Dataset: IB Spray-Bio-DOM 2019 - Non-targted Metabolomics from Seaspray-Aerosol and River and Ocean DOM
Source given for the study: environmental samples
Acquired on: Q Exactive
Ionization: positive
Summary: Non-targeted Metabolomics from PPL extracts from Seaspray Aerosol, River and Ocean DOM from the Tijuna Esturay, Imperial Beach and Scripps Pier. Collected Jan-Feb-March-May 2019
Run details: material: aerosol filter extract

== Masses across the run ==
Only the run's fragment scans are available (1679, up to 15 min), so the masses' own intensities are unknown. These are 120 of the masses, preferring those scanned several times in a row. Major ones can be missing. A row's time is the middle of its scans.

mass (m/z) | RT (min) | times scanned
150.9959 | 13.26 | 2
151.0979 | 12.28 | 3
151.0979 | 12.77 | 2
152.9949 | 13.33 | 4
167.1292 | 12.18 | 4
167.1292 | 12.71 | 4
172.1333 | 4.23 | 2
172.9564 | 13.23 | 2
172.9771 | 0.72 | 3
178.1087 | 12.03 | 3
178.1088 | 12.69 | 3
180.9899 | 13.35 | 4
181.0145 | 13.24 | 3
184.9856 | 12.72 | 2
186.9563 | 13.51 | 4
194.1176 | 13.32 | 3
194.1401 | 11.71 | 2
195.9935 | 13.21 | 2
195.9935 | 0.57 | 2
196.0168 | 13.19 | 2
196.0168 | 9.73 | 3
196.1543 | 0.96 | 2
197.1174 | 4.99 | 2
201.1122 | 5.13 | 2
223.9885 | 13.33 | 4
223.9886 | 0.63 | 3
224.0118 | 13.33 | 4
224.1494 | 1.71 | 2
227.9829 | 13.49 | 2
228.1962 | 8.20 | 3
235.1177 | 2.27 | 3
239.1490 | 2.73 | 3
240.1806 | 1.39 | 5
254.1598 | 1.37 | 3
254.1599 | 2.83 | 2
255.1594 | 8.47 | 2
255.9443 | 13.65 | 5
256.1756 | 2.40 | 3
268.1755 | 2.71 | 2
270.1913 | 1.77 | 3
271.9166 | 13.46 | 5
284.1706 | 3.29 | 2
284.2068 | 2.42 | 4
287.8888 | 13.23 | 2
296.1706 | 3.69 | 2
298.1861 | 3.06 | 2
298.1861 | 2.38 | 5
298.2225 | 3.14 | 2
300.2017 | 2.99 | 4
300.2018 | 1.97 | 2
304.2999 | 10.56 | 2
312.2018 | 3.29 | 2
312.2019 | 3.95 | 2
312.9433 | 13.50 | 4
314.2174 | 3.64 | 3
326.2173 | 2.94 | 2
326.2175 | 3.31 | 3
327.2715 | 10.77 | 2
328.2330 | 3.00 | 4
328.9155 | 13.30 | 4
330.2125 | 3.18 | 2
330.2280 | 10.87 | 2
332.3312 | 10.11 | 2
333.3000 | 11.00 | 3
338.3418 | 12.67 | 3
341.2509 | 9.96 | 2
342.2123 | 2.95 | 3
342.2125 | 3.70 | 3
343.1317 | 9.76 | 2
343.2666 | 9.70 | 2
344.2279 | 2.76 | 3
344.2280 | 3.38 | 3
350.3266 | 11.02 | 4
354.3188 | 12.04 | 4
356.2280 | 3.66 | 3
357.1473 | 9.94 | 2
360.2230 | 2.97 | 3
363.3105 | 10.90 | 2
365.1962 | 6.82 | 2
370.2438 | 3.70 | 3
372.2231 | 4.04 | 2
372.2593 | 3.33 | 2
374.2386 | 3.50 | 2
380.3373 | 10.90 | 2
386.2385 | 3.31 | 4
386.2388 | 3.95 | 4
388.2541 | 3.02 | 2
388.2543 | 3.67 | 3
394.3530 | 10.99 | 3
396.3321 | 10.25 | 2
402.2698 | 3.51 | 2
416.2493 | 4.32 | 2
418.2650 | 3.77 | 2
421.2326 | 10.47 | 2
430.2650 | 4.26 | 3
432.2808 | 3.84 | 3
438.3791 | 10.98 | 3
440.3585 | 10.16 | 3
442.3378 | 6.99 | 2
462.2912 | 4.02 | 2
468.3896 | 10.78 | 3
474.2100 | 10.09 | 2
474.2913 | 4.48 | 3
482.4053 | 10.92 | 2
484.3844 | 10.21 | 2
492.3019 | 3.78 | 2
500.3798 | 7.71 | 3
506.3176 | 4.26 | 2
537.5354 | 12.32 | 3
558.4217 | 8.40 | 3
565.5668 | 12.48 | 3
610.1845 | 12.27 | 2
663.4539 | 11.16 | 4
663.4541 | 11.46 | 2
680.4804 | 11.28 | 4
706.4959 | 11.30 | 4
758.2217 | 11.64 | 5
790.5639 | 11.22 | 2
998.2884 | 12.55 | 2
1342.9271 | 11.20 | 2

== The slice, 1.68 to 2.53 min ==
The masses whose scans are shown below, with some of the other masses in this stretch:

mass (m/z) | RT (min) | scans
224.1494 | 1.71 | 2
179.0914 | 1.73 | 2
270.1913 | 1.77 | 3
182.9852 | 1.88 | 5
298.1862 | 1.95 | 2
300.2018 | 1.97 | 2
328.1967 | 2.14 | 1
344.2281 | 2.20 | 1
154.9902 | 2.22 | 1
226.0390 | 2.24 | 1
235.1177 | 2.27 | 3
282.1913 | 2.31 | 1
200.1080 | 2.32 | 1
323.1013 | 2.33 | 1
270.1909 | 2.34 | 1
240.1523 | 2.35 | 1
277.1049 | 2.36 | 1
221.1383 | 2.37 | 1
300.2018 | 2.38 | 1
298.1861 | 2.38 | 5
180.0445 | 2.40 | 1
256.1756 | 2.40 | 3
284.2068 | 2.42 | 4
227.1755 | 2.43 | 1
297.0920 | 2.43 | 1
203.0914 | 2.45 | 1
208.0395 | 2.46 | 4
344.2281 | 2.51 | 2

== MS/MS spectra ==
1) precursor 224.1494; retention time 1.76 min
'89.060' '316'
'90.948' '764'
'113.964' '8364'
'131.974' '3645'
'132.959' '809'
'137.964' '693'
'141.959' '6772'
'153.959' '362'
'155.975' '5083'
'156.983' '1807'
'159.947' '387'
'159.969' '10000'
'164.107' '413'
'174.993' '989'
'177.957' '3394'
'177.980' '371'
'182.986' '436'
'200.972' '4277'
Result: Likely inorganic or metal-containing ion. Estimated probability 0.80.

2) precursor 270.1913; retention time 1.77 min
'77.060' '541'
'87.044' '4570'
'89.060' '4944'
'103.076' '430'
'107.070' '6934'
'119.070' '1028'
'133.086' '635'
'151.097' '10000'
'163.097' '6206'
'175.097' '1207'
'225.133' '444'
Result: C11H28NO6+; most likely C11H24O6 as [M+NH4]+. No structure assigned. Estimated probability 0.71.
Annotated peaks: 77.060 C3H9O2+ | 87.044 C4H7O2+ | 89.060 C4H9O2+ | 103.076 C5H11O2+ | 107.070 C4H11O3+ | 119.070 C5H11O3+ | 133.086 C6H13O3+ | 151.097 C6H15O4+ | 175.097 C8H15O4+ | 225.133 C9H21O6+ loss of C2H7N

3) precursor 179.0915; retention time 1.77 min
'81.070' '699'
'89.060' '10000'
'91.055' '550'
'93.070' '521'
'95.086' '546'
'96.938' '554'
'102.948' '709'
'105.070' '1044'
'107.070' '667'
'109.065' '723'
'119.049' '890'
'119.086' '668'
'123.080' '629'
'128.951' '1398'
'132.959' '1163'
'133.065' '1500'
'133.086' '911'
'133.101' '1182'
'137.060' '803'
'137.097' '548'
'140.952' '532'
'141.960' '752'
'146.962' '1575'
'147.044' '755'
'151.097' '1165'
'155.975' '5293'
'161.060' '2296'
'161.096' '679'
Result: Tentative composition C7H15O5+.

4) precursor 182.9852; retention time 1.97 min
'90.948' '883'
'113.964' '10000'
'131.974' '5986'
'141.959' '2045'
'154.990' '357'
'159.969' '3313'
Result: Likely inorganic or metal-containing ion. A better scan would help confirm this. Estimated probability 0.78.

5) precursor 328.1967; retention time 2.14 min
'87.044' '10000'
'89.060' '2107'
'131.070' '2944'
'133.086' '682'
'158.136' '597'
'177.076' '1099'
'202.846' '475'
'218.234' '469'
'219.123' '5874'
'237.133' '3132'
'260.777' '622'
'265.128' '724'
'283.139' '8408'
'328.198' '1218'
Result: C13H30NO8+; most likely C13H26O8 as [M+NH4]+. No structure assigned. Estimated probability 0.93.
Annotated peaks: 87.044 C4H7O2+ | 89.060 C4H9O2+ | 131.070 C6H11O3+ | 133.086 C6H13O3+ | 177.076 C7H13O5+ | 219.123 C10H19O5+ | 237.133 C10H21O6+ loss of C3H9NO2 | 265.128 C11H21O7+ | 283.139 C11H23O8+ loss of C2H7N | 328.198 C13H30NO8+ precursor

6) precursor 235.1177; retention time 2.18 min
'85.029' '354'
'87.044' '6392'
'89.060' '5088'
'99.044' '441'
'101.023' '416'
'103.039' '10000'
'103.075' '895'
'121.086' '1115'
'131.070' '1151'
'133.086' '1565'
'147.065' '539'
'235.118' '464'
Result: The ion is C10H19O6+. Estimated probability 0.99.
Annotated peaks: 87.044 C4H7O2+ | 89.060 C4H9O2+ | 99.044 C5H7O2+ | 101.023 C4H5O3+ | 103.039 C4H7O3+ | 103.075 C5H11O2+ | 121.086 C5H13O3+ | 131.070 C6H11O3+ | 133.086 C6H13O3+ | 147.065 C6H11O4+ loss of C4H8O2 | 235.118 C10H19O6+ precursor

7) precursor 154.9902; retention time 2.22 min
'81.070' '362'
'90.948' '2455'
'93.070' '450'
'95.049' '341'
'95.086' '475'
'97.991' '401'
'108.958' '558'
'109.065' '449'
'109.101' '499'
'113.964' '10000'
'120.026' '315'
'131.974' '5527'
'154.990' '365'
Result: Reads as iron adduct ion (FeC4H7N2O+). Estimated probability 0.92.

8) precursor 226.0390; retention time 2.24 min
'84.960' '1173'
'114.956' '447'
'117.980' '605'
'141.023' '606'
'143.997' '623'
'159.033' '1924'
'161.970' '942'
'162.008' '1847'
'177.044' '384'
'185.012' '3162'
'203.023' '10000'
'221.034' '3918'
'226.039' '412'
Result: Reads as calcium adduct ion (CaC8H12NO4+). Estimated probability 0.88.

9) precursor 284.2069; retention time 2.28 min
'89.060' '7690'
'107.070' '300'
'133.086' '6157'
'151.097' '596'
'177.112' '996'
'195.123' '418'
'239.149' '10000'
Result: Tentatively 3,6,9,12,15-Pentaoxaheptadecan-1-ol, CCOCCOCCOCCOCCOCCO (C12H26O6, [M+NH4]+). Estimated probability 0.55. Class: Organooxygen compounds.
Candidates for C12H26O6 [M+NH4]+, with the chance of each: 3,6,9,12,15-Pentaoxaheptadecan-1-ol, CCOCCOCCOCCOCCOCCO (0.55) | none of these (0.45)
Annotated peaks: 89.060 C4H9O2+ | 133.086 C6H13O3+ | 151.097 C6H15O4+ | 195.123 C8H19O5+ loss of C4H11NO | 239.149 C10H23O6+ loss of C2H7N

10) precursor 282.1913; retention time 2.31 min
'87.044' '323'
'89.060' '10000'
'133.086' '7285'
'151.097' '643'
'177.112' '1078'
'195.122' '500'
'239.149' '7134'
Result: The ion is C12H28NO6+. Estimated probability 0.99.
Annotated peaks: 89.060 C4H9O2+ | 133.086 C6H13O3+ | 151.097 C6H15O4+ | 177.112 C8H17O4+ | 195.122 C8H19O5+ loss of C4H9NO | 239.149 C10H23O6+ loss of C2H5N

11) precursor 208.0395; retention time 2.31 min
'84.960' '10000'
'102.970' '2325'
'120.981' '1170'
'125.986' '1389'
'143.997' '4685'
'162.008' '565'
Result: Reads as calcium adduct ion (CaC7H10N3O2+). Estimated probability 0.80.

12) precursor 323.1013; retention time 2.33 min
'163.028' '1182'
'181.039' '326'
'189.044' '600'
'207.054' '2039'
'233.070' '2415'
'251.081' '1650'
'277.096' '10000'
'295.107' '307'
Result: Likely metal adduct ion. Estimated probability 0.51.

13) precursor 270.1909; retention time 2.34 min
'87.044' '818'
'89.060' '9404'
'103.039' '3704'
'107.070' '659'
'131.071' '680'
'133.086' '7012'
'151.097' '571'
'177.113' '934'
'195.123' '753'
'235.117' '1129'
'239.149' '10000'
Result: Mass differences fit CH5N to 239.149. Small ions: 151.097 C6H15O4+, 107.070 C4H11O3+. No confident formula. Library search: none.

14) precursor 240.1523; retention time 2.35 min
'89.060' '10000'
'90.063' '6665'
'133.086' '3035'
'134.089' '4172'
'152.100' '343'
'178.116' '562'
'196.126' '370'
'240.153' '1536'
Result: Likely pentaethylene glycol, OCCOCCOCCOCCOCCO (C10H22O6, [M+H]+). Estimated probability 0.83. Class: Organooxygen compounds. The selected precursor is its M+1 isotope peak.

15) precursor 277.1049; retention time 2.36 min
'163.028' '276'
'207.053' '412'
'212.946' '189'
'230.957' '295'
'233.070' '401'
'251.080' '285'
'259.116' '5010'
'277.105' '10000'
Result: The ion is C10H22KO6+. This ion alone may not settle the call.

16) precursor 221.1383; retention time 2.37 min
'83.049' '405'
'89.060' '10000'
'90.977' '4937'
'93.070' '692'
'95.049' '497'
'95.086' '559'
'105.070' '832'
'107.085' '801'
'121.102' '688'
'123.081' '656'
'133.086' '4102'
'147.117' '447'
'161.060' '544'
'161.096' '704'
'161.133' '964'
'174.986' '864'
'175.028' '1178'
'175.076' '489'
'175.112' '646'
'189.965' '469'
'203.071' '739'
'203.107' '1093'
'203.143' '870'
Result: C10H21O5+; most likely C10H20O5 as [M+H]+. No structure assigned. Estimated probability 0.89. Class: Organooxygen compounds.
Candidates for C10H20O5 [M+H]+, with the chance of each: 15-Crown-5, C1COCCOCCOCCOCCO1 (0.38) | none of these (0.62)
Annotated peaks: 83.049 C5H7O+ | 89.060 C4H9O2+ | 93.070 C7H9+ | 95.049 C6H7O+ | 95.086 C7H11+ | 105.070 C8H9+ | 107.085 C8H11+ | 121.102 C9H13+ | 123.081 C8H11O+ | 133.086 C6H13O3+ loss of C4H8O2

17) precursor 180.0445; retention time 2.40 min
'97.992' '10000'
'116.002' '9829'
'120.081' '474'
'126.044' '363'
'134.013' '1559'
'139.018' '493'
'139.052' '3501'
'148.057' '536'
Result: Reads as calcium adduct ion (CaC6H10N3O+). A better scan would help confirm this. Estimated probability 0.88.

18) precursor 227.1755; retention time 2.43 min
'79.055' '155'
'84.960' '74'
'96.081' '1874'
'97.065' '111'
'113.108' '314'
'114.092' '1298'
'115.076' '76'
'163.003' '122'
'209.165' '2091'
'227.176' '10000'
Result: The ion is C12H23N2O2+. Estimated probability 0.99.
Annotated peaks: 79.055 C6H7+ | 96.081 C6H10N+ | 97.065 C6H9O+ | 113.108 C6H13N2+ | 114.092 C6H12NO+ | 209.165 C12H21N2O+ loss of H2O | 227.176 C12H23N2O2+ precursor

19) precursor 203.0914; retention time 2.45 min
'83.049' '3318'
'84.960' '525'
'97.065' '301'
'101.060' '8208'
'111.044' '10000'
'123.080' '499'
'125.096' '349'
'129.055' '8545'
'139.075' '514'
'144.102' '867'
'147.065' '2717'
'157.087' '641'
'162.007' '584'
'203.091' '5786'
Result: C9H15O5+; most likely C9H14O5 as [M+H]+. No structure assigned. Estimated probability 0.71.
Candidates, with the chance of each: 6-(2,3-dihydroxypropoxy)-6-oxohexanoic acid, O=C(O)CCCCC(=O)OCC(O)CO as [M+H-H2O]+ (0.09) | 6-(oxiran-2-ylmethoxy)-6-oxohexanoic acid, O=C(O)CCCCC(=O)OCC1CO1 as [M+H]+ (0.03) | O=C1CCCCC(=O)OCC(O)CO1 as [M+H]+ (in silico) (0.03) | none of these (0.85)
Annotated peaks: 83.049 C5H7O+ | 101.060 C5H9O2+ | 111.044 C6H7O2+ loss of C3H8O3 | 123.080 C8H11O+ loss of CH4O4 | 129.055 C6H9O3+ loss of C3H6O2 | 139.075 C8H11O2+ loss of CH2O2 + H2O | 147.065 C6H11O4+ loss of C3H4O | 157.087 C8H13O3+ loss of CH2O2 | 203.091 C9H15O5+ precursor

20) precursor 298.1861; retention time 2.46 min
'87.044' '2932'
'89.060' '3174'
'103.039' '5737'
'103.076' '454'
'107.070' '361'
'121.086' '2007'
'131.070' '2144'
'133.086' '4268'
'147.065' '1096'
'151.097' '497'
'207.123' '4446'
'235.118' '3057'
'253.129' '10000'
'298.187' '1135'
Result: C12H28NO7+; most likely C12H24O7 as [M+NH4]+. No structure assigned. Estimated probability 0.97. Class: Carboxylic acids and derivatives.
Candidates for C12H24O7 [M+NH4]+, with the chance of each: CCOC(=O)COCCOCCOCCOCCO (0.48) | none of these (0.52)
Annotated peaks: 87.044 C4H7O2+ | 89.060 C4H9O2+ | 103.039 C4H7O3+ | 103.076 C5H11O2+ | 121.086 C5H13O3+ | 131.070 C6H11O3+ | 133.086 C6H13O3+ | 147.065 C6H11O4+ | 151.097 C6H15O4+ | 207.123 C9H19O5+ loss of C3H9NO2 | 235.118 C10H19O6+ | 253.129 C10H21O7+ loss of C2H7N | 298.187 C12H28NO7+ precursor

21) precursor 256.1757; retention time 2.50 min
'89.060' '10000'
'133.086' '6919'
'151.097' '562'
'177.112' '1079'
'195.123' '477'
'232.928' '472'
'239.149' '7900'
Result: Best structure, with high confidence: pentaethylene glycol, OCCOCCOCCOCCOCCO (C10H22O6, [M+NH4]+). Estimated probability 0.91. Class: Organooxygen compounds.
Candidates for C10H22O6 [M+NH4]+, with the chance of each: pentaethylene glycol, OCCOCCOCCOCCOCCO (0.91) | none of these (0.09)
Annotated peaks: 89.060 C4H9O2+ (piece *CCOCCO) | 133.086 C6H13O3+ (piece *CCOCCOCCO) | 151.097 C6H15O4+ (piece *OCCOCCOCCO) | 177.112 C8H17O4+ (piece *CCOCCOCCOCCO) | 195.123 C8H19O5+ (piece *OCCOCCOCCOCCO) | 239.149 C10H23O6+ loss of NH3

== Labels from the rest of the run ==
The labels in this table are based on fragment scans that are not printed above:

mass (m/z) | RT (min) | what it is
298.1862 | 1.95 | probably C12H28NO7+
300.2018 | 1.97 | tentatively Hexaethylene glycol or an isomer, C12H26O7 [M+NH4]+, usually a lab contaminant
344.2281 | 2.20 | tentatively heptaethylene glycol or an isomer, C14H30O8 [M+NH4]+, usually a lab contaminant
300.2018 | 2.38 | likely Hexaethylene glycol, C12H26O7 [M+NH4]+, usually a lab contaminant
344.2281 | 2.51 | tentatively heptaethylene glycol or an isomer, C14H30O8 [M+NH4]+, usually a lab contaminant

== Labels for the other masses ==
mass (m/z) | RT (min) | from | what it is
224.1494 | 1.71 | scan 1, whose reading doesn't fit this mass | unknown
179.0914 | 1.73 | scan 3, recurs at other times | tentatively C7H15O5+ (perhaps background, or a peak's tail)
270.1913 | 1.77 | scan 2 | probably C11H24O6 [M+NH4]+
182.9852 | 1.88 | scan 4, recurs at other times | probably an inorganic or metal-containing ion (perhaps background, or a peak's tail)
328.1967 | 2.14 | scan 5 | probably C13H26O8 [M+NH4]+
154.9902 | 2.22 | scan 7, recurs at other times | probably an iron adduct ion (perhaps background, or a peak's tail)
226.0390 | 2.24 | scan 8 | probably a calcium adduct ion
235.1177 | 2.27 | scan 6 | C10H19O6+
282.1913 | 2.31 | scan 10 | C12H28NO6+
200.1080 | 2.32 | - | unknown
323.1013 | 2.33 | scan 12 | probably a metal adduct ion
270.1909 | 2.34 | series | likely a PEG-type polymer or detergent, in a series 44.026 Da apart in neutral mass
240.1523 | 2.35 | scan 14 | perhaps an isotope peak of C10H23O6+
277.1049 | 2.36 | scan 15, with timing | probably [M+K]+ of the molecule that gives 256.1756 (pentaethylene glycol), usually a lab contaminant
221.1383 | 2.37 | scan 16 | probably C10H20O5 [M+H]+
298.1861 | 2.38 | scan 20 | probably C12H24O7 [M+NH4]+, in a PEG-type series, so probably a contaminant
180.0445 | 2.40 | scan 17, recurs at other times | probably a calcium adduct ion (perhaps background, or a peak's tail)
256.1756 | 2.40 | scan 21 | pentaethylene glycol, C10H22O6 [M+NH4]+, usually a lab contaminant
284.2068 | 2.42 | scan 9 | tentatively 3,6,9,12,15-Pentaoxaheptadecan-1-ol, C12H26O6 [M+NH4]+, usually a lab contaminant
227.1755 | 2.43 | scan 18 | C12H23N2O2+
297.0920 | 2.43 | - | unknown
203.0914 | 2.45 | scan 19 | probably C9H14O5 [M+H]+
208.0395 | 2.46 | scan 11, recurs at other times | probably a calcium adduct ion (perhaps background, or a peak's tail)

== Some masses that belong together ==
- At 2.40 min, 2 masses probably come from one molecule, pentaethylene glycol (C10H22O6), usually a lab contaminant: 256.1756 [M+NH4]+ and 277.1049 [M+K]+.